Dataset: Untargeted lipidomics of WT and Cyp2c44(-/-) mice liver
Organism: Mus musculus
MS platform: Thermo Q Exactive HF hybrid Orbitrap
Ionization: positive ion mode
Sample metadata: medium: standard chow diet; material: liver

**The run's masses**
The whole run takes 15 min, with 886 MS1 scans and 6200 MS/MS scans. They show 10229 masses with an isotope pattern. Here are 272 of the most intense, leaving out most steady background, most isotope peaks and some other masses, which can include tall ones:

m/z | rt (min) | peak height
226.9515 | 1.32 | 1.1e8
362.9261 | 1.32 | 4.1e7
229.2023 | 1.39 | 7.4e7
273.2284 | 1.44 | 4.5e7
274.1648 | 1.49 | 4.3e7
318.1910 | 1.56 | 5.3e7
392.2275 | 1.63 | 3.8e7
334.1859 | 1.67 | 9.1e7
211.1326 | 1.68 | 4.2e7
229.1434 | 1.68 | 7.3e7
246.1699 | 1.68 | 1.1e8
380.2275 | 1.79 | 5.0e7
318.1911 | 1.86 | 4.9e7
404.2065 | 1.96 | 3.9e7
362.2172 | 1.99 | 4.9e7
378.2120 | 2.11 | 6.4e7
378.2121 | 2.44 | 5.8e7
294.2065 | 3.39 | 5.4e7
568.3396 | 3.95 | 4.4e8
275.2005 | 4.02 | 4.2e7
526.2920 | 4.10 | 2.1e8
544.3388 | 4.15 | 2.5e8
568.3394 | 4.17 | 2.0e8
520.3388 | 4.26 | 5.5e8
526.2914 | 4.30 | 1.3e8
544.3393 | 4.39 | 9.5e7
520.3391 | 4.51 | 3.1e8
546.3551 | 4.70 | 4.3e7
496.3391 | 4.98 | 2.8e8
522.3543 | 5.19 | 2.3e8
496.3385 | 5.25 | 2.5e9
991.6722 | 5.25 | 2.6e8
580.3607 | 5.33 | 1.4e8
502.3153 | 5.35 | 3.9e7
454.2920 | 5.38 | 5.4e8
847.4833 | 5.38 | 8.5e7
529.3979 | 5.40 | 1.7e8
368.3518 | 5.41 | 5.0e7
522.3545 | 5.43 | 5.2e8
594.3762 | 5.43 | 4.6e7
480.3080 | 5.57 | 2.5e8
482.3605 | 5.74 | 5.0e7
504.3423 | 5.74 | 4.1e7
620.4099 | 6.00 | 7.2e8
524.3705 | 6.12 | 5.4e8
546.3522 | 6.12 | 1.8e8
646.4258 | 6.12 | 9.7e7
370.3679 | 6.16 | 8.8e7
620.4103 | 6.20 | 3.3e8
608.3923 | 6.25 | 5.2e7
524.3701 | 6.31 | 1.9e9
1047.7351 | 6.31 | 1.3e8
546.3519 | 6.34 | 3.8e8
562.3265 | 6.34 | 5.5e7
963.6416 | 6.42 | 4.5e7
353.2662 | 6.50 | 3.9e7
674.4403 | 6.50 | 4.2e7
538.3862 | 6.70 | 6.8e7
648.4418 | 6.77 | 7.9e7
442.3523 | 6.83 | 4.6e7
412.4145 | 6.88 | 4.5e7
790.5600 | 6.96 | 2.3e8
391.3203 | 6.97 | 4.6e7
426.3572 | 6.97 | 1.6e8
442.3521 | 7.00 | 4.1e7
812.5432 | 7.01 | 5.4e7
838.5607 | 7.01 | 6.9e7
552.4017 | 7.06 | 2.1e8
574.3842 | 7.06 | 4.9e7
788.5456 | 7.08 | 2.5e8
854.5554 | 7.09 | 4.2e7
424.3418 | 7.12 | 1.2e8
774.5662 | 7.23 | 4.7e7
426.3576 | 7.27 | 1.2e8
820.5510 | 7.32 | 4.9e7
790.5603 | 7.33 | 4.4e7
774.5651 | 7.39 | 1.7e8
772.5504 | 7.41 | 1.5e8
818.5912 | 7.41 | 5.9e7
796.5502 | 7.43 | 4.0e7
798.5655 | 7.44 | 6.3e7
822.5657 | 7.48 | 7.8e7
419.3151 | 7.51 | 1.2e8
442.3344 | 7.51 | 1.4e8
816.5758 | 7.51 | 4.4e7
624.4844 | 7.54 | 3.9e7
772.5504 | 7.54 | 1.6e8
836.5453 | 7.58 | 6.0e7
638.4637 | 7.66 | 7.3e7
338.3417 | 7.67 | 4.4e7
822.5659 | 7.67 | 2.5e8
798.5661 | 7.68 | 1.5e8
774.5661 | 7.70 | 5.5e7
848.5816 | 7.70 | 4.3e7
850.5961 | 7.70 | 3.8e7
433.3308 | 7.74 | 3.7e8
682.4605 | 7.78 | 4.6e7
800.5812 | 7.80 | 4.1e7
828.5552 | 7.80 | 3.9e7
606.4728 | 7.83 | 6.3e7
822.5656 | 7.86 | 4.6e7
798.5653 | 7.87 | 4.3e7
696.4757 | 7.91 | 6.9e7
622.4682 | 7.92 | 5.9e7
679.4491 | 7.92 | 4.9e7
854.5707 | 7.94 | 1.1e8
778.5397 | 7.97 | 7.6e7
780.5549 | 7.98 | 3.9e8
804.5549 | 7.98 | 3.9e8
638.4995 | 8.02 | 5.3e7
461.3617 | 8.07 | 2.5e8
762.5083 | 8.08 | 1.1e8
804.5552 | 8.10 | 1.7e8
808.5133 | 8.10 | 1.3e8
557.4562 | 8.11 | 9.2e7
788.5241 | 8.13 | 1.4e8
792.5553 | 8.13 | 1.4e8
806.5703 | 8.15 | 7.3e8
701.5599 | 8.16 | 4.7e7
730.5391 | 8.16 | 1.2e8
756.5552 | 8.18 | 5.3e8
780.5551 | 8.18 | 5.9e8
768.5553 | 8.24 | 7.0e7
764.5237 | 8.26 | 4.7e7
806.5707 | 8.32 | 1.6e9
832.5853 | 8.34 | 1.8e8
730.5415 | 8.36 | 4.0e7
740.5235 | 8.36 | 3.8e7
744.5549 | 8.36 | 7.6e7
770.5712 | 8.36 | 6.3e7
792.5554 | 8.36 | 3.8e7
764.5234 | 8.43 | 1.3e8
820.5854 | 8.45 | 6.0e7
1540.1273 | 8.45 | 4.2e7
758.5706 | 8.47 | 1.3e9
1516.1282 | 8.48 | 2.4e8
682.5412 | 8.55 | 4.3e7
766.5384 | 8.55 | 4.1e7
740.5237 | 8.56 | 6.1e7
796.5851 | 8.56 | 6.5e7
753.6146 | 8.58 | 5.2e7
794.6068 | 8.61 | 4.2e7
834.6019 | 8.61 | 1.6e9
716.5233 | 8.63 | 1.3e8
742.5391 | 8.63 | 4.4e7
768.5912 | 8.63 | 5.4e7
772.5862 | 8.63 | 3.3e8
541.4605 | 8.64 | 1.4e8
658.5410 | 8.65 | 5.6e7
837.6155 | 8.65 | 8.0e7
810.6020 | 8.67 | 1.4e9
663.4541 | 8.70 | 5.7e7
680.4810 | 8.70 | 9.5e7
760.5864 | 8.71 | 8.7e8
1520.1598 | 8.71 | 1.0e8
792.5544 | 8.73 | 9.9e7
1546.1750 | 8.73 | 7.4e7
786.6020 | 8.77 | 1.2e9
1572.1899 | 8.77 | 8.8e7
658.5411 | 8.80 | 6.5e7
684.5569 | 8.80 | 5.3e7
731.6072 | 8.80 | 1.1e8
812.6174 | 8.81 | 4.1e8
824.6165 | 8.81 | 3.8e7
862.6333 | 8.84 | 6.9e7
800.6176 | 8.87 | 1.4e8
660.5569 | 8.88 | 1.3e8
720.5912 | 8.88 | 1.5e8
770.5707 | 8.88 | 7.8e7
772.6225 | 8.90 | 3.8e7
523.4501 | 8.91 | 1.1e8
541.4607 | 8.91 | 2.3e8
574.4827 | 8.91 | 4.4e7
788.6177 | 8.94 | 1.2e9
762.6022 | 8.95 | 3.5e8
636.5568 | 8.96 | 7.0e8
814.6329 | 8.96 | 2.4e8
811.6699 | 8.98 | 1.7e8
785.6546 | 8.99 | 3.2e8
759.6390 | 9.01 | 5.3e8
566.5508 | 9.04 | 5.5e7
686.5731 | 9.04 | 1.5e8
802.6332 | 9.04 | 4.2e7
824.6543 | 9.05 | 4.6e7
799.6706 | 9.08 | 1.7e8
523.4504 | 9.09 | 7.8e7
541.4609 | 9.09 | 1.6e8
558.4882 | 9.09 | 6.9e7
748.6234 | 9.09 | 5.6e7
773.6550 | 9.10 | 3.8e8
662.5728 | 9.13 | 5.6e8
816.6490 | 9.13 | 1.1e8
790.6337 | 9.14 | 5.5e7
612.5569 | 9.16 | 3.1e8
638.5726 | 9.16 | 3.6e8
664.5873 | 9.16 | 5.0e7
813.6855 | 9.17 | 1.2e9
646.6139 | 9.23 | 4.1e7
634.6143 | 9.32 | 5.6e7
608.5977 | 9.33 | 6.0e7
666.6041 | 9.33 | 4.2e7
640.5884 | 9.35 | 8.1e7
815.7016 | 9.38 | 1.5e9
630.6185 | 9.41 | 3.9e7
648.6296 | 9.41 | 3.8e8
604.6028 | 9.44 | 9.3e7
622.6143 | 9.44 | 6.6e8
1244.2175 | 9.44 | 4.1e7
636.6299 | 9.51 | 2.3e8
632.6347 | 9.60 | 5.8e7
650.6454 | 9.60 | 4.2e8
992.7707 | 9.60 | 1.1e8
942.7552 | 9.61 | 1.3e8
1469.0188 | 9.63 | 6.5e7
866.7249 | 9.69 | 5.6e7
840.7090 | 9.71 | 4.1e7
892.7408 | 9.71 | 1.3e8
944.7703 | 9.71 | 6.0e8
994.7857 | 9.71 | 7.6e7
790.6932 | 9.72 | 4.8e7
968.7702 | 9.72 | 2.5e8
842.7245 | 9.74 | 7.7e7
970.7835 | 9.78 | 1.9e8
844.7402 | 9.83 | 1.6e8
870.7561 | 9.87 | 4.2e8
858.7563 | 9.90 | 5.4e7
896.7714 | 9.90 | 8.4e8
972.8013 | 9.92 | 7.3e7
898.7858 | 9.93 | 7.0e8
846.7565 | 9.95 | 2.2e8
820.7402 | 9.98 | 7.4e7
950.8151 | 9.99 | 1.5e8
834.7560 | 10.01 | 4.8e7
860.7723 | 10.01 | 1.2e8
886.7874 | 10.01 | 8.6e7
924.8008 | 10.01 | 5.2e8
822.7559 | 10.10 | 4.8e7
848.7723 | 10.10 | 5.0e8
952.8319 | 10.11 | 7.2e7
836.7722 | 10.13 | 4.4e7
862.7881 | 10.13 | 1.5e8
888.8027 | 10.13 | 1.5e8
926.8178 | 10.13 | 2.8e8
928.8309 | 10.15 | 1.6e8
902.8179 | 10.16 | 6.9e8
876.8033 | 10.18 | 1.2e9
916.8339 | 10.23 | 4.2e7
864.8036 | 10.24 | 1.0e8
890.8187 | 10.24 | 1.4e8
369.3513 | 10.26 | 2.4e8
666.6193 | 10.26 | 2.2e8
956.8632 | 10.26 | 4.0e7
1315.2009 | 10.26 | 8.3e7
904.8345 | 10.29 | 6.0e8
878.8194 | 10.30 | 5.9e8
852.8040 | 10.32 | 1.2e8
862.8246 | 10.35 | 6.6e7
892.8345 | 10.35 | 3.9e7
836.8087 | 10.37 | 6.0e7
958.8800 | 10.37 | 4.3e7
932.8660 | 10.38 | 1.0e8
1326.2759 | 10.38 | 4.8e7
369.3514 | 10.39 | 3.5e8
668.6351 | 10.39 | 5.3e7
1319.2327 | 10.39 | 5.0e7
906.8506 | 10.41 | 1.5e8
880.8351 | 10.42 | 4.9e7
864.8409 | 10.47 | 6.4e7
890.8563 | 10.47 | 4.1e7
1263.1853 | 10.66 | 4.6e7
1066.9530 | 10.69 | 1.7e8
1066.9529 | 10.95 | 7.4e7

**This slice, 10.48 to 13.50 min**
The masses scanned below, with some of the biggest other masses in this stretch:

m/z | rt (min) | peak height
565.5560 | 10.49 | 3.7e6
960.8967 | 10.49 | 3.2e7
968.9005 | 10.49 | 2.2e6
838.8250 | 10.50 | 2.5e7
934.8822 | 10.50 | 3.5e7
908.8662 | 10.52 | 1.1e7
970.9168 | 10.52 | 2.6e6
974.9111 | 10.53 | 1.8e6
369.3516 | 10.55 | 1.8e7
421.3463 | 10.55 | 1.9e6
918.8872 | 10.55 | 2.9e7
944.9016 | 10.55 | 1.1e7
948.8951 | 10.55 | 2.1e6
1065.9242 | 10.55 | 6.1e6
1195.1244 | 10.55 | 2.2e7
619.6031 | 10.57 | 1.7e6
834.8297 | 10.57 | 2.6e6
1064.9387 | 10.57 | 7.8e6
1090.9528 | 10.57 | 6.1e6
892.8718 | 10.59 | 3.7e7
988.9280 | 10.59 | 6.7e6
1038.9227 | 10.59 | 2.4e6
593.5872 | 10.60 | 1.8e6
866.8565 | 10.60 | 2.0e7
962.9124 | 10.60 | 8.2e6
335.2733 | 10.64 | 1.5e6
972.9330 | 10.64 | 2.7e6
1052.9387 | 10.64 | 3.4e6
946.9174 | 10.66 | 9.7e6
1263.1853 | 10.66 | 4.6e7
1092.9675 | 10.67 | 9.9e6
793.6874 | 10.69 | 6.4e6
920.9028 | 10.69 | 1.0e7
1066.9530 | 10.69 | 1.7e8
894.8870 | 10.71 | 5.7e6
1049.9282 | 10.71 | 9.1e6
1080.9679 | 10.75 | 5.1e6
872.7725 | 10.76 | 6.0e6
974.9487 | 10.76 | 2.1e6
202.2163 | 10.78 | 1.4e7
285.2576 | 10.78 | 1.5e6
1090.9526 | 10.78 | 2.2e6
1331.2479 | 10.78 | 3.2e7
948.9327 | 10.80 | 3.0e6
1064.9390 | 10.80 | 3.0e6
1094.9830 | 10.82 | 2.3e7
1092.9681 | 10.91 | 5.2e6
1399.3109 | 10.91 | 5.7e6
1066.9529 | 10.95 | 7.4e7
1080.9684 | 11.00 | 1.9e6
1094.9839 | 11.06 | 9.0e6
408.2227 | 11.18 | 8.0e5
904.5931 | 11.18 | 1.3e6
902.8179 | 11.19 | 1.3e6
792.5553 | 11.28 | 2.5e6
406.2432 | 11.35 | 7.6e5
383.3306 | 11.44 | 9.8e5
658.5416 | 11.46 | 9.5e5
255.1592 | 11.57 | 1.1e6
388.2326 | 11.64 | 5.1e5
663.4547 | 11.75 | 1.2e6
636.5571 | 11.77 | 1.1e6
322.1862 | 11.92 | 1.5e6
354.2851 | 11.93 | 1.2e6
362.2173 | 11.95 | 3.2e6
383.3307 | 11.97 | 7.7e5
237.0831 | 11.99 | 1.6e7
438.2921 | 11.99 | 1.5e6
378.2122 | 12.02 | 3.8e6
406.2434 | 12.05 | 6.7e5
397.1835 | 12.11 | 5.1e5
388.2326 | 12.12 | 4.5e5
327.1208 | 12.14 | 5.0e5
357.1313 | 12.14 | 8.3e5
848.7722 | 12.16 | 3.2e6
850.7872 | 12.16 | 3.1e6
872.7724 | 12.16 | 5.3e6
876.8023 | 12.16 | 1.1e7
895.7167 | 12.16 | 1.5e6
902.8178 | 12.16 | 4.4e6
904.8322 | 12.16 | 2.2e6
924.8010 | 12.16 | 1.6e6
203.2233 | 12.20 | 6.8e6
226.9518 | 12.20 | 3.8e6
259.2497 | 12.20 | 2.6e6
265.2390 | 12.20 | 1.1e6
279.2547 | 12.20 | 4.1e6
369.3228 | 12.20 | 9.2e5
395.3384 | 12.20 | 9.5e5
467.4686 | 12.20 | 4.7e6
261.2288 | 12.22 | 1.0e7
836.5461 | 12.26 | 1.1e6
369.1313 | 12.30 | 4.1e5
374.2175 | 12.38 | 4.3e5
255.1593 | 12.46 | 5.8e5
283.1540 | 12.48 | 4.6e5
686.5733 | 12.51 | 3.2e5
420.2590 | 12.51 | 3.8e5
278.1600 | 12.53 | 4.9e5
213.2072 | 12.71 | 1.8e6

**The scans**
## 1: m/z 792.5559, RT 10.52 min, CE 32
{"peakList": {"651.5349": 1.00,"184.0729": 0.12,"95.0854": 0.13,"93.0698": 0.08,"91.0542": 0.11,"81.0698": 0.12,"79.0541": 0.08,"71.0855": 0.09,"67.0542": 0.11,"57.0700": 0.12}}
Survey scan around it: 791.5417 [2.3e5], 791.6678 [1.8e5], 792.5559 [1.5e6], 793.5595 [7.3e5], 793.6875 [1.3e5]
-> Composition C45H79NO8P+; not identified further. (p = 1.00). Class: Glycerophospholipids.
Annotated peaks:
  651.5349 = C43H71O4+
  184.0729 = C5H15NO4P+
  95.0854 = C7H11+
  93.0698 = C7H9+
  91.0542 = C7H7+
  81.0698 = C6H9+
  79.0541 = C6H7+
  71.0855 = C5H11+
  67.0542 = C5H7+
  57.0700 = C4H9+

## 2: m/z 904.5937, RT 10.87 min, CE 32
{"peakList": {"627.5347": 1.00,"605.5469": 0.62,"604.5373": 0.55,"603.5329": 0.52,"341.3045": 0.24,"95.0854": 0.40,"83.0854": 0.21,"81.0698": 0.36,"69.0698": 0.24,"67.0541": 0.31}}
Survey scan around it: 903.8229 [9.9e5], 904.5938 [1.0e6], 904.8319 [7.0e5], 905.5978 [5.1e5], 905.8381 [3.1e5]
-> PI 38:4, C47H83O13P, [M+NH4]+; phosphatidylinositol by its class-specific fragments.
Annotated peaks:
  627.5347 = C41H71O4+
  605.5469 = C39H73O4+
  603.5329 = C39H71O4+
  341.3045 = C21H41O3+
  95.0854 = C7H11+
  83.0854 = C6H11+
  81.0698 = C6H9+
  69.0698 = C5H9+
  67.0541 = C5H7+

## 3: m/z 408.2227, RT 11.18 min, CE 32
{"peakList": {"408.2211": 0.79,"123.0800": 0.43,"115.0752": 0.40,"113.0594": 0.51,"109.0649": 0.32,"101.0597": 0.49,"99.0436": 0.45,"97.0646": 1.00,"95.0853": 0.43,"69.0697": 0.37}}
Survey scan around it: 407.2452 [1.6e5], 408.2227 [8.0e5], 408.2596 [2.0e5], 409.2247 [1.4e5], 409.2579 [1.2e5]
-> Likely formula C18H30O9 ([M+NH4]+, ion C18H34NO9+). (p = 0.96).
Annotated peaks:
  408.2211 = C18H34NO9+ (precursor)
  115.0752 = C6H11O2+
  113.0594 = C6H9O2+
  109.0649 = C7H9O+
  101.0597 = C5H9O2+
  99.0436 = C5H7O2+
  97.0646 = C6H9O+
  95.0853 = C7H11+
  69.0697 = C5H9+

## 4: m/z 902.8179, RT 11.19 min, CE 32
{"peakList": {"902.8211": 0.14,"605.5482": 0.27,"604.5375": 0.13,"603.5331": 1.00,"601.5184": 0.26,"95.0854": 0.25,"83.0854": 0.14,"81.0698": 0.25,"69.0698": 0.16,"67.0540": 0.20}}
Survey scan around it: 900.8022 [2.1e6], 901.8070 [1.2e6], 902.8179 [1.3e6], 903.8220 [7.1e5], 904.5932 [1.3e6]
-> Lipid: TG 54:3 (C57H104O6, [M+NH4]+).
Annotated peaks:
  902.8211 = C57H108NO6+ (precursor)
  605.5482 = C39H73O4+
  603.5331 = C39H71O4+
  601.5184 = C39H69O4+
  95.0854 = C7H11+
  83.0854 = C6H11+
  81.0698 = C6H9+
  69.0698 = C5H9+
  67.0540 = C5H7+

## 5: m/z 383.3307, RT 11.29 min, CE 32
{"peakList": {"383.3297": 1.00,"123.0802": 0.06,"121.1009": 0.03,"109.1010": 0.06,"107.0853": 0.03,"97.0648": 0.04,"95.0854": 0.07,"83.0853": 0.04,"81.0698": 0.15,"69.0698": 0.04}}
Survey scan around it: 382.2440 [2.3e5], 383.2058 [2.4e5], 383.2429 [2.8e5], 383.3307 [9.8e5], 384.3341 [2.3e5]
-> Composition C27H43O+; not identified further. (p = 1.00).
Structure candidates for C27H42O [M+H]+, most likely first:
  3,5-cholestadien-7-one, CC(C)CCCC(C)C1CCC2C3C(=O)C=C4C=CCCC4(C)C3CCC12C: 0.27
  CC(C)CCCC(C)C1CCC2C3C=CC4CC(=O)C=CC4(C)C3CCC12C: 0.10
  other: 0.63
Annotated peaks:
  383.3297 = C27H43O+ (precursor)
  109.1010 = C8H13+
  107.0853 = C8H11+
  97.0648 = C6H9O+
  95.0854 = C7H11+
  83.0853 = C6H11+
  81.0698 = C6H9+
  69.0698 = C5H9+

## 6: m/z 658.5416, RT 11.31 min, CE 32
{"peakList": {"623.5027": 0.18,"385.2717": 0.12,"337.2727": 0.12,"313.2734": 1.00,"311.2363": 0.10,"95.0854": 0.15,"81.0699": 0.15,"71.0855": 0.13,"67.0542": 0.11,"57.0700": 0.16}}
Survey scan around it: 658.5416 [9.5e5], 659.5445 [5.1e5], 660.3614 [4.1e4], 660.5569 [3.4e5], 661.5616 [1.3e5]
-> Likely formula C41H68O5 ([M+NH4]+, ion C41H72NO5+). (p = 0.99). Class: Glycerolipids.
Annotated peaks:
  623.5027 = C41H67O4+ loss of H2O + NH3
  385.2717 = C25H37O3+
  337.2727 = C21H37O3+
  313.2734 = C19H37O3+
  311.2363 = C22H31O+
  95.0854 = C7H11+
  81.0699 = C6H9+
  71.0855 = C5H11+
  67.0542 = C5H7+
  57.0700 = C4H9+

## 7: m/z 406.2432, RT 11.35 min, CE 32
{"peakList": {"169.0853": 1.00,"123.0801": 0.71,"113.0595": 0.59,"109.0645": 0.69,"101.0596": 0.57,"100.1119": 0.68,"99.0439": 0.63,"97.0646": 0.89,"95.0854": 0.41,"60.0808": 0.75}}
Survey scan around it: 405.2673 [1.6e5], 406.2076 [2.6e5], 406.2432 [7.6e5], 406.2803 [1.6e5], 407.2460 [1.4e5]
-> Composition C19H36NO8+; not identified further. (p = 0.91).
Annotated peaks:
  169.0853 = C9H13O3+
  113.0595 = C6H9O2+
  109.0645 = C7H9O+
  101.0596 = C5H9O2+
  99.0439 = C5H7O2+
  97.0646 = C6H9O+
  95.0854 = C7H11+

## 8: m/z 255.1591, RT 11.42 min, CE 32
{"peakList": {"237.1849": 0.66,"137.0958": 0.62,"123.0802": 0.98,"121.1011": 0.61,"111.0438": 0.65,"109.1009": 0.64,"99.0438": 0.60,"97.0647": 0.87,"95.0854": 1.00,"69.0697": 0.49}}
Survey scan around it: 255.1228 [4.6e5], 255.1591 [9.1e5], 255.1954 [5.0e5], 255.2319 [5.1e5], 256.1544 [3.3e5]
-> Composition C14H23O4+; not identified further. (p = 0.97).
Annotated peaks:
  137.0958 = C9H13O+
  111.0438 = C6H7O2+
  109.1009 = C8H13+
  99.0438 = C5H7O2+
  97.0647 = C6H9O+
  95.0854 = C7H11+
  69.0697 = C5H9+

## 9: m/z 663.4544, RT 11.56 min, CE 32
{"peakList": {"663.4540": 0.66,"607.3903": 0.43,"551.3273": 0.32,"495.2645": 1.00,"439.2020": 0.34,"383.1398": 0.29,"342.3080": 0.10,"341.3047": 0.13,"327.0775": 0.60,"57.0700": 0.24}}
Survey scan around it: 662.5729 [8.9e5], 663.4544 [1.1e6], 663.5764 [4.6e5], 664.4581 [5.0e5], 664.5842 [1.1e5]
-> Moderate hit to Tris(2,4-di-tert-butylphenyl)phosphate, CC(C)(C)c1ccc(OP(=O)(Oc2ccc(C(C)(C)C)cc2C(C)(C)C)Oc2ccc(C(C)(C)C)cc2C(C)(C)C)c(C(C)(C)C)c1; C42H63O4P as [M+H]+. The formula is firmer than the structure.
Annotated peaks:
  663.4540 = C42H64O4P+ (precursor)
  607.3903 = C38H56O4P+ loss of C4H8
  551.3273 = C34H48O4P+
  495.2645 = C30H40O4P+
  439.2020 = C26H32O4P+
  383.1398 = C22H24O4P+
  327.0775 = C18H16O4P+

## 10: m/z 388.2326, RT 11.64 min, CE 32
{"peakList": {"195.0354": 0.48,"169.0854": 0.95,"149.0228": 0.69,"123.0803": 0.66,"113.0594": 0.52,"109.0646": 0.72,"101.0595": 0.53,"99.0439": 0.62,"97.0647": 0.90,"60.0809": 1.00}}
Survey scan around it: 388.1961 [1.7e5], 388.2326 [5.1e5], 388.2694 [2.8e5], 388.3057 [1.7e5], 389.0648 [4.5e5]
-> Best ion formula, uncertain: C19H34NO7+. Another ion of the same compound would help confirm this. (p = 0.84) The spectrum may be mixed.
Annotated peaks:
  169.0854 = C9H13O3+
  149.0228 = C8H5O3+
  113.0594 = C6H9O2+
  109.0646 = C7H9O+
  101.0595 = C5H9O2+
  99.0439 = C5H7O2+
  97.0647 = C6H9O+
  60.0809 = C3H10N+

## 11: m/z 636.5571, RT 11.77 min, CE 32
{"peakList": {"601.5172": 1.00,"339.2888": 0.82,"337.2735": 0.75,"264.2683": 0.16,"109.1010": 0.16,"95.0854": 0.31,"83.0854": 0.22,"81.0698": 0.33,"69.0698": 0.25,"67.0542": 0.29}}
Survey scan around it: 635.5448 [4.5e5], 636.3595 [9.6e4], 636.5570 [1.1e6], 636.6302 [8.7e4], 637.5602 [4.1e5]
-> [M+NH4]+ of DG 18:1_18:2, C39H70O5 (rule-based lipid annotation).
Annotated peaks:
  601.5172 = C39H69O4+ loss of H2O + NH3
  339.2888 = C21H39O3+
  337.2735 = C21H37O3+
  264.2683 = C18H34N+
  109.1010 = C8H13+
  95.0854 = C7H11+
  83.0854 = C6H11+
  81.0698 = C6H9+
  69.0698 = C5H9+
  67.0542 = C5H7+

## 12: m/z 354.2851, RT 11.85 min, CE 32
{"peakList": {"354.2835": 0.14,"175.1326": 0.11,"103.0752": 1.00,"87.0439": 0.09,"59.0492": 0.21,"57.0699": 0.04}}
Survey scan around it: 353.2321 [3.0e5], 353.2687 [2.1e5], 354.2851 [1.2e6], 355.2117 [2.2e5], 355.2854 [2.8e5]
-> Likely formula C17H36O6 ([M+NH4]+, ion C17H40NO6+). (p = 0.93).
Structure candidates for C17H36O6 [M+NH4]+, most likely first:
  CCCCOCCOCCOCOCCOCCOCCCC: 0.42
  other: 0.58
Annotated peaks:
  354.2835 = C17H40NO6+ (precursor)
  175.1326 = C9H19O3+
  103.0752 = C5H11O2+
  87.0439 = C4H7O2+
  59.0492 = C3H7O+
  57.0699 = C4H9+

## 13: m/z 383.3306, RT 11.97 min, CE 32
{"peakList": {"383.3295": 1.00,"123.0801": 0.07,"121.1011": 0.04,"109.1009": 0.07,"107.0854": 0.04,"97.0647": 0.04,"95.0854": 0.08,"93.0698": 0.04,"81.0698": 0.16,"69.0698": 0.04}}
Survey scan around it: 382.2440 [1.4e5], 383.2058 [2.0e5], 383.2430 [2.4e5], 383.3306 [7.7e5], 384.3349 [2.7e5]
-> Composition C27H43O+; not identified further. (p = 1.00).
Structure candidates for C27H42O [M+H]+, most likely first:
  3,5-cholestadien-7-one, CC(C)CCCC(C)C1CCC2C3C(=O)C=C4C=CCCC4(C)C3CCC12C: 0.27
  CC(C)CCCC(C)C1CCC2C3C=CC4CC(=O)C=CC4(C)C3CCC12C: 0.10
  other: 0.63
Annotated peaks:
  383.3295 = C27H43O+ (precursor)
  109.1009 = C8H13+
  107.0854 = C8H11+
  97.0647 = C6H9O+
  95.0854 = C7H11+
  93.0698 = C7H9+
  81.0698 = C6H9+
  69.0698 = C5H9+

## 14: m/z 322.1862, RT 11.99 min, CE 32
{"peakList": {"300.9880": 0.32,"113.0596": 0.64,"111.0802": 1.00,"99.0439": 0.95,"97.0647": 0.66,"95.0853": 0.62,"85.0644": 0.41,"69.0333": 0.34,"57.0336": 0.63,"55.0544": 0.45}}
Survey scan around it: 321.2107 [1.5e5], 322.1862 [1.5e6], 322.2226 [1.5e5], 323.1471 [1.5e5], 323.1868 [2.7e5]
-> Composition C14H28NO7+; not identified further. (p = 0.97).
Annotated peaks:
  113.0596 = C6H9O2+
  111.0802 = C7H11O+
  99.0439 = C5H7O2+
  97.0647 = C6H9O+
  95.0853 = C7H11+
  85.0644 = C5H9O+
  69.0333 = C4H5O+
  57.0336 = C3H5O+
  55.0544 = C4H7+

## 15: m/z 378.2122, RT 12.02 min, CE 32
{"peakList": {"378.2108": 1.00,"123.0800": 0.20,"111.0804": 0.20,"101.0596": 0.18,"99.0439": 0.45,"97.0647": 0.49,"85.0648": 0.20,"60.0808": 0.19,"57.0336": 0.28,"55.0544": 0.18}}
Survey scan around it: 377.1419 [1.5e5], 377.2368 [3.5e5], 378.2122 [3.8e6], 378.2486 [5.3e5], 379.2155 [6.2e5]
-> Composition C17H32NO8+; not identified further. A better scan would help confirm this. (p = 0.93).
Annotated peaks:
  378.2108 = C17H32NO8+ (precursor)
  111.0804 = C7H11O+
  101.0596 = C5H9O2+
  99.0439 = C5H7O2+
  97.0647 = C6H9O+
  85.0648 = C5H9O+
  57.0336 = C3H5O+
  55.0544 = C4H7+

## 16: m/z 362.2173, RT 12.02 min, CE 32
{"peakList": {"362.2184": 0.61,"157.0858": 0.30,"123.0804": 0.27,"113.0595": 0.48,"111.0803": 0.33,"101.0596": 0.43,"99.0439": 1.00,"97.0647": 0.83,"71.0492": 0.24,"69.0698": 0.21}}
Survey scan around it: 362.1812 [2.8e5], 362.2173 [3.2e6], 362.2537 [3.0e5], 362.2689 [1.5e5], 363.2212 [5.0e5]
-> Best ion formula, uncertain: C17H32NO7+. A better scan would help confirm this. (p = 0.76).
Annotated peaks:
  362.2184 = C17H32NO7+ (precursor)
  157.0858 = C8H13O3+
  113.0595 = C6H9O2+
  111.0803 = C7H11O+
  101.0596 = C5H9O2+
  99.0439 = C5H7O2+
  97.0647 = C6H9O+
  71.0492 = C4H7O+
  69.0698 = C5H9+

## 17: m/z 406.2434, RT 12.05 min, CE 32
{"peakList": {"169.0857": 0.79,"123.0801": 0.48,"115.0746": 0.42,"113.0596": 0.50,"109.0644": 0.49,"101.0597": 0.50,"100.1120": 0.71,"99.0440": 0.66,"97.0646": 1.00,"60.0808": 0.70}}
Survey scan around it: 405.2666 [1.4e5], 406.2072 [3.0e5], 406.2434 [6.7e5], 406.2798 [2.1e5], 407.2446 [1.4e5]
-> Composition C19H36NO8+; not identified further. (p = 0.91).
Annotated peaks:
  169.0857 = C9H13O3+
  115.0746 = C6H11O2+
  113.0596 = C6H9O2+
  109.0644 = C7H9O+
  101.0597 = C5H9O2+
  99.0440 = C5H7O2+
  97.0646 = C6H9O+

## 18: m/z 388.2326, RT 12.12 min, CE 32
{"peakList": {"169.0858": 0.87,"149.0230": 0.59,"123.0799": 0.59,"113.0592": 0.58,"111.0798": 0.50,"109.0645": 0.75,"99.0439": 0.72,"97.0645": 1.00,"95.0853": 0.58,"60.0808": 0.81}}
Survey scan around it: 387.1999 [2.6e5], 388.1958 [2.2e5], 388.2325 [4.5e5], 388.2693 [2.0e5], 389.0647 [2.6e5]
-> Best ion formula, uncertain: C19H34NO7+. Another ion of the same compound would help confirm this. (p = 0.90) The spectrum may be mixed.
Annotated peaks:
  169.0858 = C9H13O3+
  149.0230 = C8H5O3+
  113.0592 = C6H9O2+
  111.0798 = C7H11O+
  109.0645 = C7H9O+
  99.0439 = C5H7O2+
  97.0645 = C6H9O+
  95.0853 = C7H11+
  60.0808 = C3H10N+

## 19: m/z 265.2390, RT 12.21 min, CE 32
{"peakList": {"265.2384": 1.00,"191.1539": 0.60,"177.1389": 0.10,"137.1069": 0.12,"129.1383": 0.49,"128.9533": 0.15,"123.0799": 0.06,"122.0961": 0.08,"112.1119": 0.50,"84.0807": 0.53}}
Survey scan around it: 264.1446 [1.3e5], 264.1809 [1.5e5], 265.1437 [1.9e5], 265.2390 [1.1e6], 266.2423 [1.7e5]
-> Likely formula C15H28N4 ([M+H]+, ion C15H29N4+). (p = 0.71).
Structure candidates for C15H28N4 [M+H]+, most likely first:
  NCCCNCCCCNCCCc1cccnc1 (in silico): 0.17
  other: 0.83
Annotated peaks:
  265.2384 = C15H29N4+ (precursor)
  191.1539 = C12H19N2+ loss of C3H10N2
  177.1389 = C11H17N2+ loss of C4H12N2
  137.1069 = C8H13N2+
  129.1383 = C7H17N2+
  122.0961 = C8H12N+
  112.1119 = C7H14N+
  84.0807 = C5H10N+

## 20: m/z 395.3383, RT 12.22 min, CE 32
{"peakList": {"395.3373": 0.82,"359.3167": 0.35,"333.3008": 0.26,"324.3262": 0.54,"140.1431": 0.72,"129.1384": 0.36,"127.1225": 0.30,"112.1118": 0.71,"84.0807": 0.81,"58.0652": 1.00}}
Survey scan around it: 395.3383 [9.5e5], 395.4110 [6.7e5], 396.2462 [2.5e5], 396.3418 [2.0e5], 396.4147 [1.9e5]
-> Best ion formula, uncertain: C22H43N4O2+. (p = 0.66) The spectrum may be mixed.
Annotated peaks:
  395.3373 = C22H43N4O2+ (precursor)
  359.3167 = C22H39N4+ loss of 2 H2O
  333.3008 = C20H37N4+ loss of C2H6O2
  324.3262 = C21H42NO+ loss of CHN3O
  140.1431 = C9H18N+
  129.1384 = C7H17N2+
  127.1225 = C7H15N2+
  112.1118 = C7H14N+
  84.0807 = C5H10N+
  58.0652 = C3H8N+

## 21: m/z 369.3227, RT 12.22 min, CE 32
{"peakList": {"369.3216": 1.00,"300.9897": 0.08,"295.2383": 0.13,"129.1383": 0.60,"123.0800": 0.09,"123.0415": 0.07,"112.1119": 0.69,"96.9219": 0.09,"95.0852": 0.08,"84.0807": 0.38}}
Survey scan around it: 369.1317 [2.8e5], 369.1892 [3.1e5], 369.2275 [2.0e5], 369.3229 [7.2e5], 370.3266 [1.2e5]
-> Tentative formulas, best first: C20H41N4O2+ 0.80. The first would be C20H40N4O2 as [M+H]+. Under C20H41N4O2+: fragments: 295.2383 C17H31N2O2+, 129.1383 C7H17N2+, 112.1119 C7H14N+, 95.0852 C7H11+, 84.0807 C5H10N+. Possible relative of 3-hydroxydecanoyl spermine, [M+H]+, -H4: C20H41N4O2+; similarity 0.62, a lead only. The spectrum may be mixed.

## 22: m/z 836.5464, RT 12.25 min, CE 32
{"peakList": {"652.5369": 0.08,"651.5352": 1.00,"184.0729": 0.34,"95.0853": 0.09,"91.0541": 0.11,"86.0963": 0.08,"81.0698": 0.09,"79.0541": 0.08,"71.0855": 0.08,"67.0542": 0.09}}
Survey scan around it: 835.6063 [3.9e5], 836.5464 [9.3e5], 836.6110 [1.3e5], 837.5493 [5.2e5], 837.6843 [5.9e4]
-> Fragments are those of a phosphatidylserine. Mass fits PS 40:6, C46H78NO10P, as [M+H]+.
Annotated peaks:
  95.0853 = C7H11+
  91.0541 = C7H7+
  81.0698 = C6H9+
  79.0541 = C6H7+
  71.0855 = C5H11+
  67.0542 = C5H7+

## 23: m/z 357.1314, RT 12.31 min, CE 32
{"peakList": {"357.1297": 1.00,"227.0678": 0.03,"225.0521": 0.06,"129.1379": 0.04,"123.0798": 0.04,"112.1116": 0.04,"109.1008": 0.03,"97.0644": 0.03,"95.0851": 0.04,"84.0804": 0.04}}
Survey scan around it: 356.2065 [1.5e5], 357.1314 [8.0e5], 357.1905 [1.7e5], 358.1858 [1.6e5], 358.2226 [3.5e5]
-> Fragments with one fitting formula: 129.1379 C7H17N2+, 112.1116 C7H14N+, 109.1008 C8H13+, 95.0851 C7H11+, 84.0804 C5H10N+. Often a marker: 84.0804 (lysine or pipecolate immonium); isomers are possible. Tentative formulas, best first: C16H17N6O4+ 0.10.

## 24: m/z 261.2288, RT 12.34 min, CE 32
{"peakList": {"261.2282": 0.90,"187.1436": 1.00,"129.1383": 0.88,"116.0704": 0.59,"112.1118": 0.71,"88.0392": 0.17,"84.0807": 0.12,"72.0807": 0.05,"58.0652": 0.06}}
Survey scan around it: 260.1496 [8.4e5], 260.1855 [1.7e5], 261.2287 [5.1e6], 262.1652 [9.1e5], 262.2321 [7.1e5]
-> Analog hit: N1-acetylspermine | CC(=O)NCCCNCCCCNCCCN | [M+H]+ | delta +15.9949 | +O. Formula C12H28N4O2, [M+H]+. Suggests an extra oxygen (hydroxylated or oxidized form). The scaffold is a hypothesis.
Annotated peaks:
  261.2282 = C12H29N4O2+ (precursor)
  187.1436 = C9H19N2O2+ loss of C3H10N2
  129.1383 = C7H17N2+
  116.0704 = C5H10NO2+
  112.1118 = C7H14N+
  88.0392 = C3H6NO2+
  84.0807 = C5H10N+
  72.0807 = C4H10N+
  58.0652 = C3H8N+

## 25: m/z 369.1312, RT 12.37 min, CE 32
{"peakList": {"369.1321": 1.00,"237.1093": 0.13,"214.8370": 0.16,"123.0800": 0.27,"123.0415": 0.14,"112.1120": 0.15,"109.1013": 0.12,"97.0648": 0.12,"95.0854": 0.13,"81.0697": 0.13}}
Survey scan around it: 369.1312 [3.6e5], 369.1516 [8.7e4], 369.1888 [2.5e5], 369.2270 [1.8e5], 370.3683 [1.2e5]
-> Fragments with one fitting formula: 112.1120 C7H14N+, 109.1013 C8H13+, 95.0854 C7H11+, 81.0697 C6H9+. The spectrum may be mixed.

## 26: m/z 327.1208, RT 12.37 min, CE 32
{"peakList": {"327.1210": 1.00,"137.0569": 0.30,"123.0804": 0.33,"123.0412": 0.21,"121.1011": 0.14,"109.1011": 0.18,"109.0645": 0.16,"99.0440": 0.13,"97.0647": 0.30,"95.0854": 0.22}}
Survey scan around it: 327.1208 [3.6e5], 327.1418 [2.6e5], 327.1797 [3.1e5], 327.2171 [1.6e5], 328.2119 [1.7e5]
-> Fragments with one fitting formula: 109.1011 C8H13+, 95.0854 C7H11+. The spectrum may be mixed.

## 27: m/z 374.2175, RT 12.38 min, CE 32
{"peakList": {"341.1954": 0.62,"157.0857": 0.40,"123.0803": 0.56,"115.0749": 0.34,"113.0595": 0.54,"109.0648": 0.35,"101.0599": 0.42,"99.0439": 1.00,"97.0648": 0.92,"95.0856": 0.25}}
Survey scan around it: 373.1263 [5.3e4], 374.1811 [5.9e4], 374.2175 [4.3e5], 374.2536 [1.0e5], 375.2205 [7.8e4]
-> Composition C18H32NO7+; not identified further. (p = 0.93).
Annotated peaks:
  157.0857 = C8H13O3+
  115.0749 = C6H11O2+
  113.0595 = C6H9O2+
  109.0648 = C7H9O+
  101.0599 = C5H9O2+
  99.0439 = C5H7O2+
  97.0648 = C6H9O+
  95.0856 = C7H11+

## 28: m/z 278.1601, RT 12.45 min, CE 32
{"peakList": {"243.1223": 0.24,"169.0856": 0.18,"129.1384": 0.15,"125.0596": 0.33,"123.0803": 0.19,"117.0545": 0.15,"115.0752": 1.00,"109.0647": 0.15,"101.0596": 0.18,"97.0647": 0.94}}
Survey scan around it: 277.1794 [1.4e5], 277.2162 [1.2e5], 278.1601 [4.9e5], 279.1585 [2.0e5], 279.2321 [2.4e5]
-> Likely formula C12H20O6 ([M+NH4]+, ion C12H24NO6+). (p = 0.91).
Annotated peaks:
  243.1223 = C12H19O5+ loss of H2O + NH3
  169.0856 = C9H13O3+
  125.0596 = C7H9O2+
  117.0545 = C5H9O3+
  115.0752 = C6H11O2+
  109.0647 = C7H9O+
  101.0596 = C5H9O2+
  97.0647 = C6H9O+

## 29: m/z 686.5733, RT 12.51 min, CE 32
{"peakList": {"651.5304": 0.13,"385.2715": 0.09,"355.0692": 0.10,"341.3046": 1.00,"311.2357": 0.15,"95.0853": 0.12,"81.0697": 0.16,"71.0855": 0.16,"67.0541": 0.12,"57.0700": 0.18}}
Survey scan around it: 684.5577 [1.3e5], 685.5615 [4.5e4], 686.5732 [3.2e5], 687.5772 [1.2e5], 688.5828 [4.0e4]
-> Fragments are those of a diacylglycerol. Mass fits DG 18:0_22:6, C43H72O5, as [M+NH4]+.
Annotated peaks:
  651.5304 = C43H71O4+ loss of H2O + NH3
  385.2715 = C25H37O3+
  341.3046 = C21H41O3+
  311.2357 = C22H31O+
  95.0853 = C7H11+
  81.0697 = C6H9+
  71.0855 = C5H11+
  67.0541 = C5H7+
  57.0700 = C4H9+

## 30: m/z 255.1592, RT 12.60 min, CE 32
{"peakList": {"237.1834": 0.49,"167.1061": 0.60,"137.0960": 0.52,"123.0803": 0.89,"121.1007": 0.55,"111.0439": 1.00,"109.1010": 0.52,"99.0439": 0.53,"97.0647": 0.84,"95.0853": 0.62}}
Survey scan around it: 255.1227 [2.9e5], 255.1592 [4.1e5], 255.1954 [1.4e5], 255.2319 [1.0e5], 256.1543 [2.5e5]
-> Likely formula C14H22O4 ([M+H]+, ion C14H23O4+). (p = 0.77) The spectrum may be mixed.
Annotated peaks:
  167.1061 = C10H15O2+ loss of C4H8O2
  137.0960 = C9H13O+
  111.0439 = C6H7O2+
  109.1010 = C8H13+
  99.0439 = C5H7O2+
  97.0647 = C6H9O+
  95.0853 = C7H11+

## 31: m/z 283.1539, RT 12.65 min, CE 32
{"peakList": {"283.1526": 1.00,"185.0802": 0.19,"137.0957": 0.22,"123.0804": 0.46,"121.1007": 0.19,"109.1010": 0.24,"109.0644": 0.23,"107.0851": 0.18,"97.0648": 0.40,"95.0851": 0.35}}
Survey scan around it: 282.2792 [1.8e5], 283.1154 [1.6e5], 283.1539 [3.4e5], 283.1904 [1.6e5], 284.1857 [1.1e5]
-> Likely formula C15H22O5 ([M+H]+, ion C15H23O5+). (p = 0.74) The spectrum may be mixed.
Structure candidates for C15H22O5 [M+H]+, most likely first:
  artemisinin, CC1CCC2C(C)C(=O)OC3OC4(C)CCC1C32OO4: 0.28
  CC(C=CC1(O)C2(C)COC1(C)CC(O)C2)=CC(=O)O: 0.09
  CC1CCC23OOC(C)(O2)C2OC3(C1)C(C)C(=O)C2C: 0.05
  other: 0.58
Annotated peaks:
  283.1526 = C15H23O5+ (precursor)
  185.0802 = C9H13O4+ loss of C6H10O
  137.0957 = C9H13O+
  109.1010 = C8H13+
  109.0644 = C7H9O+
  107.0851 = C8H11+
  97.0648 = C6H9O+
  95.0851 = C7H11+

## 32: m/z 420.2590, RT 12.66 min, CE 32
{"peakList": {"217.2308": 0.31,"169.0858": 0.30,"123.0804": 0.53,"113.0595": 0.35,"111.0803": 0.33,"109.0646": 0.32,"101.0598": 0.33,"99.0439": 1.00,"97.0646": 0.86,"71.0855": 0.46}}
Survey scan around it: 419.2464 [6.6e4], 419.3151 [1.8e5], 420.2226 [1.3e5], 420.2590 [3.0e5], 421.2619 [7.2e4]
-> Best ion formula, uncertain: C20H38NO8+. (p = 0.87).
Annotated peaks:
  169.0858 = C9H13O3+
  113.0595 = C6H9O2+
  111.0803 = C7H11O+
  109.0646 = C7H9O+
  101.0598 = C5H9O2+
  99.0439 = C5H7O2+
  97.0646 = C6H9O+
  71.0855 = C5H11+

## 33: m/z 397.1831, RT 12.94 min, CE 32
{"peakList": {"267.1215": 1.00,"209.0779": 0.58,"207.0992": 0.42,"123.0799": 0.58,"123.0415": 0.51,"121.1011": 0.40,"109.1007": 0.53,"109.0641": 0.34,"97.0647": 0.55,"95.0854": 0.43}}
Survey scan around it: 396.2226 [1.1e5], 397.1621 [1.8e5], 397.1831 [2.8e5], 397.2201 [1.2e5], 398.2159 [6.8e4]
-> Fragments with one fitting formula: 109.1007 C8H13+, 95.0854 C7H11+. The spectrum may be mixed.

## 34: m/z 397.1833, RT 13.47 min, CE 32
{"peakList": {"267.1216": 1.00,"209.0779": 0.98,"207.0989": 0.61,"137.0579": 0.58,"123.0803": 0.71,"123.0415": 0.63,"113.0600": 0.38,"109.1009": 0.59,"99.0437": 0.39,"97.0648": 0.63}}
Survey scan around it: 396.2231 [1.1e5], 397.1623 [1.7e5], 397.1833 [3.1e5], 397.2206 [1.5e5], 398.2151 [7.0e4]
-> Likely formula C18H30O8 ([M+Na]+, ion C18H30NaO8+). A better scan would help confirm this. (p = 0.86) The spectrum may be mixed.
Annotated peaks:
  209.0779 = C9H14NaO4+
  207.0989 = C10H16NaO3+
  137.0579 = C6H10NaO2+
  123.0415 = C5H8NaO2+
  113.0600 = C6H9O2+
  109.1009 = C8H13+
  99.0437 = C5H7O2+
  97.0648 = C6H9O+

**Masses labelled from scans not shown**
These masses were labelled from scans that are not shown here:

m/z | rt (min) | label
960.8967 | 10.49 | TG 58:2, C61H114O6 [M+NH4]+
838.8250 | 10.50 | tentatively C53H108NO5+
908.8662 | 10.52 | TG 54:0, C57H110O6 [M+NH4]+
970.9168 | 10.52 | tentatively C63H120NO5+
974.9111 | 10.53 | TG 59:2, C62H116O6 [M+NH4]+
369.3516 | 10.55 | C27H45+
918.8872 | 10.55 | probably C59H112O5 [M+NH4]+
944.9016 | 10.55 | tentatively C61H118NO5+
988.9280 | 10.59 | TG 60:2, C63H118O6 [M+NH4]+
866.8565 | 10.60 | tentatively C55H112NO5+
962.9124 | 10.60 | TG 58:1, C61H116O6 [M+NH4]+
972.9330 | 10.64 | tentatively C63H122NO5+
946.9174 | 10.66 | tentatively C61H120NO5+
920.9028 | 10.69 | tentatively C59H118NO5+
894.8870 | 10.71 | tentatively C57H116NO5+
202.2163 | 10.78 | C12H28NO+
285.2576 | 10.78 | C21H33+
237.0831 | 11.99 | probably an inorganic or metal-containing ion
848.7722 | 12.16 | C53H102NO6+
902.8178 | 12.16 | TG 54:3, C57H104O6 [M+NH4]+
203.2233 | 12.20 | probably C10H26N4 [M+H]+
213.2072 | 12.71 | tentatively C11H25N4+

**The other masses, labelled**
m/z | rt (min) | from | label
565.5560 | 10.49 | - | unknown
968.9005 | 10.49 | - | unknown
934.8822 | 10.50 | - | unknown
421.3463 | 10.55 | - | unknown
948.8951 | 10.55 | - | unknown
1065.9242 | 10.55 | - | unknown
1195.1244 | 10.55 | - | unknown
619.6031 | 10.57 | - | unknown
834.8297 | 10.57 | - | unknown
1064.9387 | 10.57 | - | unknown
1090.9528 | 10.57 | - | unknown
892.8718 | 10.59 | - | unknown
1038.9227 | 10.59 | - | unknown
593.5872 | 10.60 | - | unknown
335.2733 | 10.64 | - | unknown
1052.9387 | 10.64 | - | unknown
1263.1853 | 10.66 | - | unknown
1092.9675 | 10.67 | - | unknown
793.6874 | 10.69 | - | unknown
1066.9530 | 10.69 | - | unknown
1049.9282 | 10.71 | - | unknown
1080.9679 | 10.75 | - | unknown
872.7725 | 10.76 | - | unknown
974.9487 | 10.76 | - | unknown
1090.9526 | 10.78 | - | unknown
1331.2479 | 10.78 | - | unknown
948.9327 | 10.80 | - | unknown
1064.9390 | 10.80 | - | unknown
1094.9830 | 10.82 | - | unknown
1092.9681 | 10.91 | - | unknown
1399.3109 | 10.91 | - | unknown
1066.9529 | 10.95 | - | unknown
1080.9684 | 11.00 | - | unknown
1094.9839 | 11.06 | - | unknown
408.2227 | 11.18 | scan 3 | probably C18H30O9 [M+NH4]+
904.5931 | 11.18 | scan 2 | PI 38:4, C47H83O13P [M+NH4]+
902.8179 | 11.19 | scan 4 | TG 54:3, C57H104O6 [M+NH4]+
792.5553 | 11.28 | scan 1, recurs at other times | C45H79NO8P+ (perhaps background, or a peak's tail)
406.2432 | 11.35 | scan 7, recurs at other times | C19H36NO8+ (perhaps background, or a peak's tail)
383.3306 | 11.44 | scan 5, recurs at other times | C27H43O+ (perhaps background, or a peak's tail)
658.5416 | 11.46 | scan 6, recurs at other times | probably C41H68O5 [M+NH4]+ (perhaps background, or a peak's tail)
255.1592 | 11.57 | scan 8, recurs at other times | C14H23O4+ (perhaps background, or a peak's tail)
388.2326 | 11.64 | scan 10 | tentatively C19H34NO7+ (the spectrum may be mixed)
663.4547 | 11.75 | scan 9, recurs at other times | tentatively Tris(2,4-di-tert-butylphenyl)phosphate or an isomer, C42H63O4P [M+H]+, usually a lab contaminant (perhaps background, or a peak's tail)
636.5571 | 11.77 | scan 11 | DG 18:1_18:2, C39H70O5 [M+NH4]+
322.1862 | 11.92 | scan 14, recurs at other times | C14H28NO7+ (perhaps background, or a peak's tail)
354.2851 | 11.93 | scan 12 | probably C17H36O6 [M+NH4]+
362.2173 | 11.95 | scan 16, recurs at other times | tentatively C17H32NO7+ (perhaps background, or a peak's tail)
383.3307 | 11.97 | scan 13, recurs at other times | C27H43O+ (perhaps background, or a peak's tail)
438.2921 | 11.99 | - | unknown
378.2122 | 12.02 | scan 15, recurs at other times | probably C17H32NO8+ (perhaps background, or a peak's tail)
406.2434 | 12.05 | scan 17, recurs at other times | C19H36NO8+ (perhaps background, or a peak's tail)
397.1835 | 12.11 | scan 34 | probably C18H30O8 [M+Na]+ (the spectrum may be mixed)
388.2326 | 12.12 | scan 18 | tentatively C19H34NO7+ (the spectrum may be mixed)
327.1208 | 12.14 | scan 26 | unknown
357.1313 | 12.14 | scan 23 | unknown
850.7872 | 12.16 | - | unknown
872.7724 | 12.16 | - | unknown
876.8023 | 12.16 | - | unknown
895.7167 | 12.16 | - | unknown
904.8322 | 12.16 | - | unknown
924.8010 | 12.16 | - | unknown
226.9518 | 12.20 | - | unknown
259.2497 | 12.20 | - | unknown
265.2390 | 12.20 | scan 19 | probably C15H28N4 [M+H]+
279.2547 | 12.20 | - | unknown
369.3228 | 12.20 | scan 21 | unknown
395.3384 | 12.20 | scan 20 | tentatively C22H43N4O2+ (the spectrum may be mixed)
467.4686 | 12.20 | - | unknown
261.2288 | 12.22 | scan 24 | probably C12H28N4O2 [M+H]+
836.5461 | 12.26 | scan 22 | PS 40:6, C46H78NO10P [M+H]+
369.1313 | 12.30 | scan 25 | unknown
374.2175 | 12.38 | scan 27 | C18H32NO7+
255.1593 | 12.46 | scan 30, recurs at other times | probably C14H22O4 [M+H]+ (the spectrum may be mixed) (perhaps background, or a peak's tail)
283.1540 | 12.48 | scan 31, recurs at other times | probably C15H22O5 [M+H]+ (the spectrum may be mixed) (perhaps background, or a peak's tail)
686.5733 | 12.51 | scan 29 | DG 18:0_22:6, C43H72O5 [M+NH4]+
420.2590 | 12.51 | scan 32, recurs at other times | tentatively C20H38NO8+ (perhaps background, or a peak's tail)
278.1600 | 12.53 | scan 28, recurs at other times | probably C12H20O6 [M+NH4]+ (perhaps background, or a peak's tail)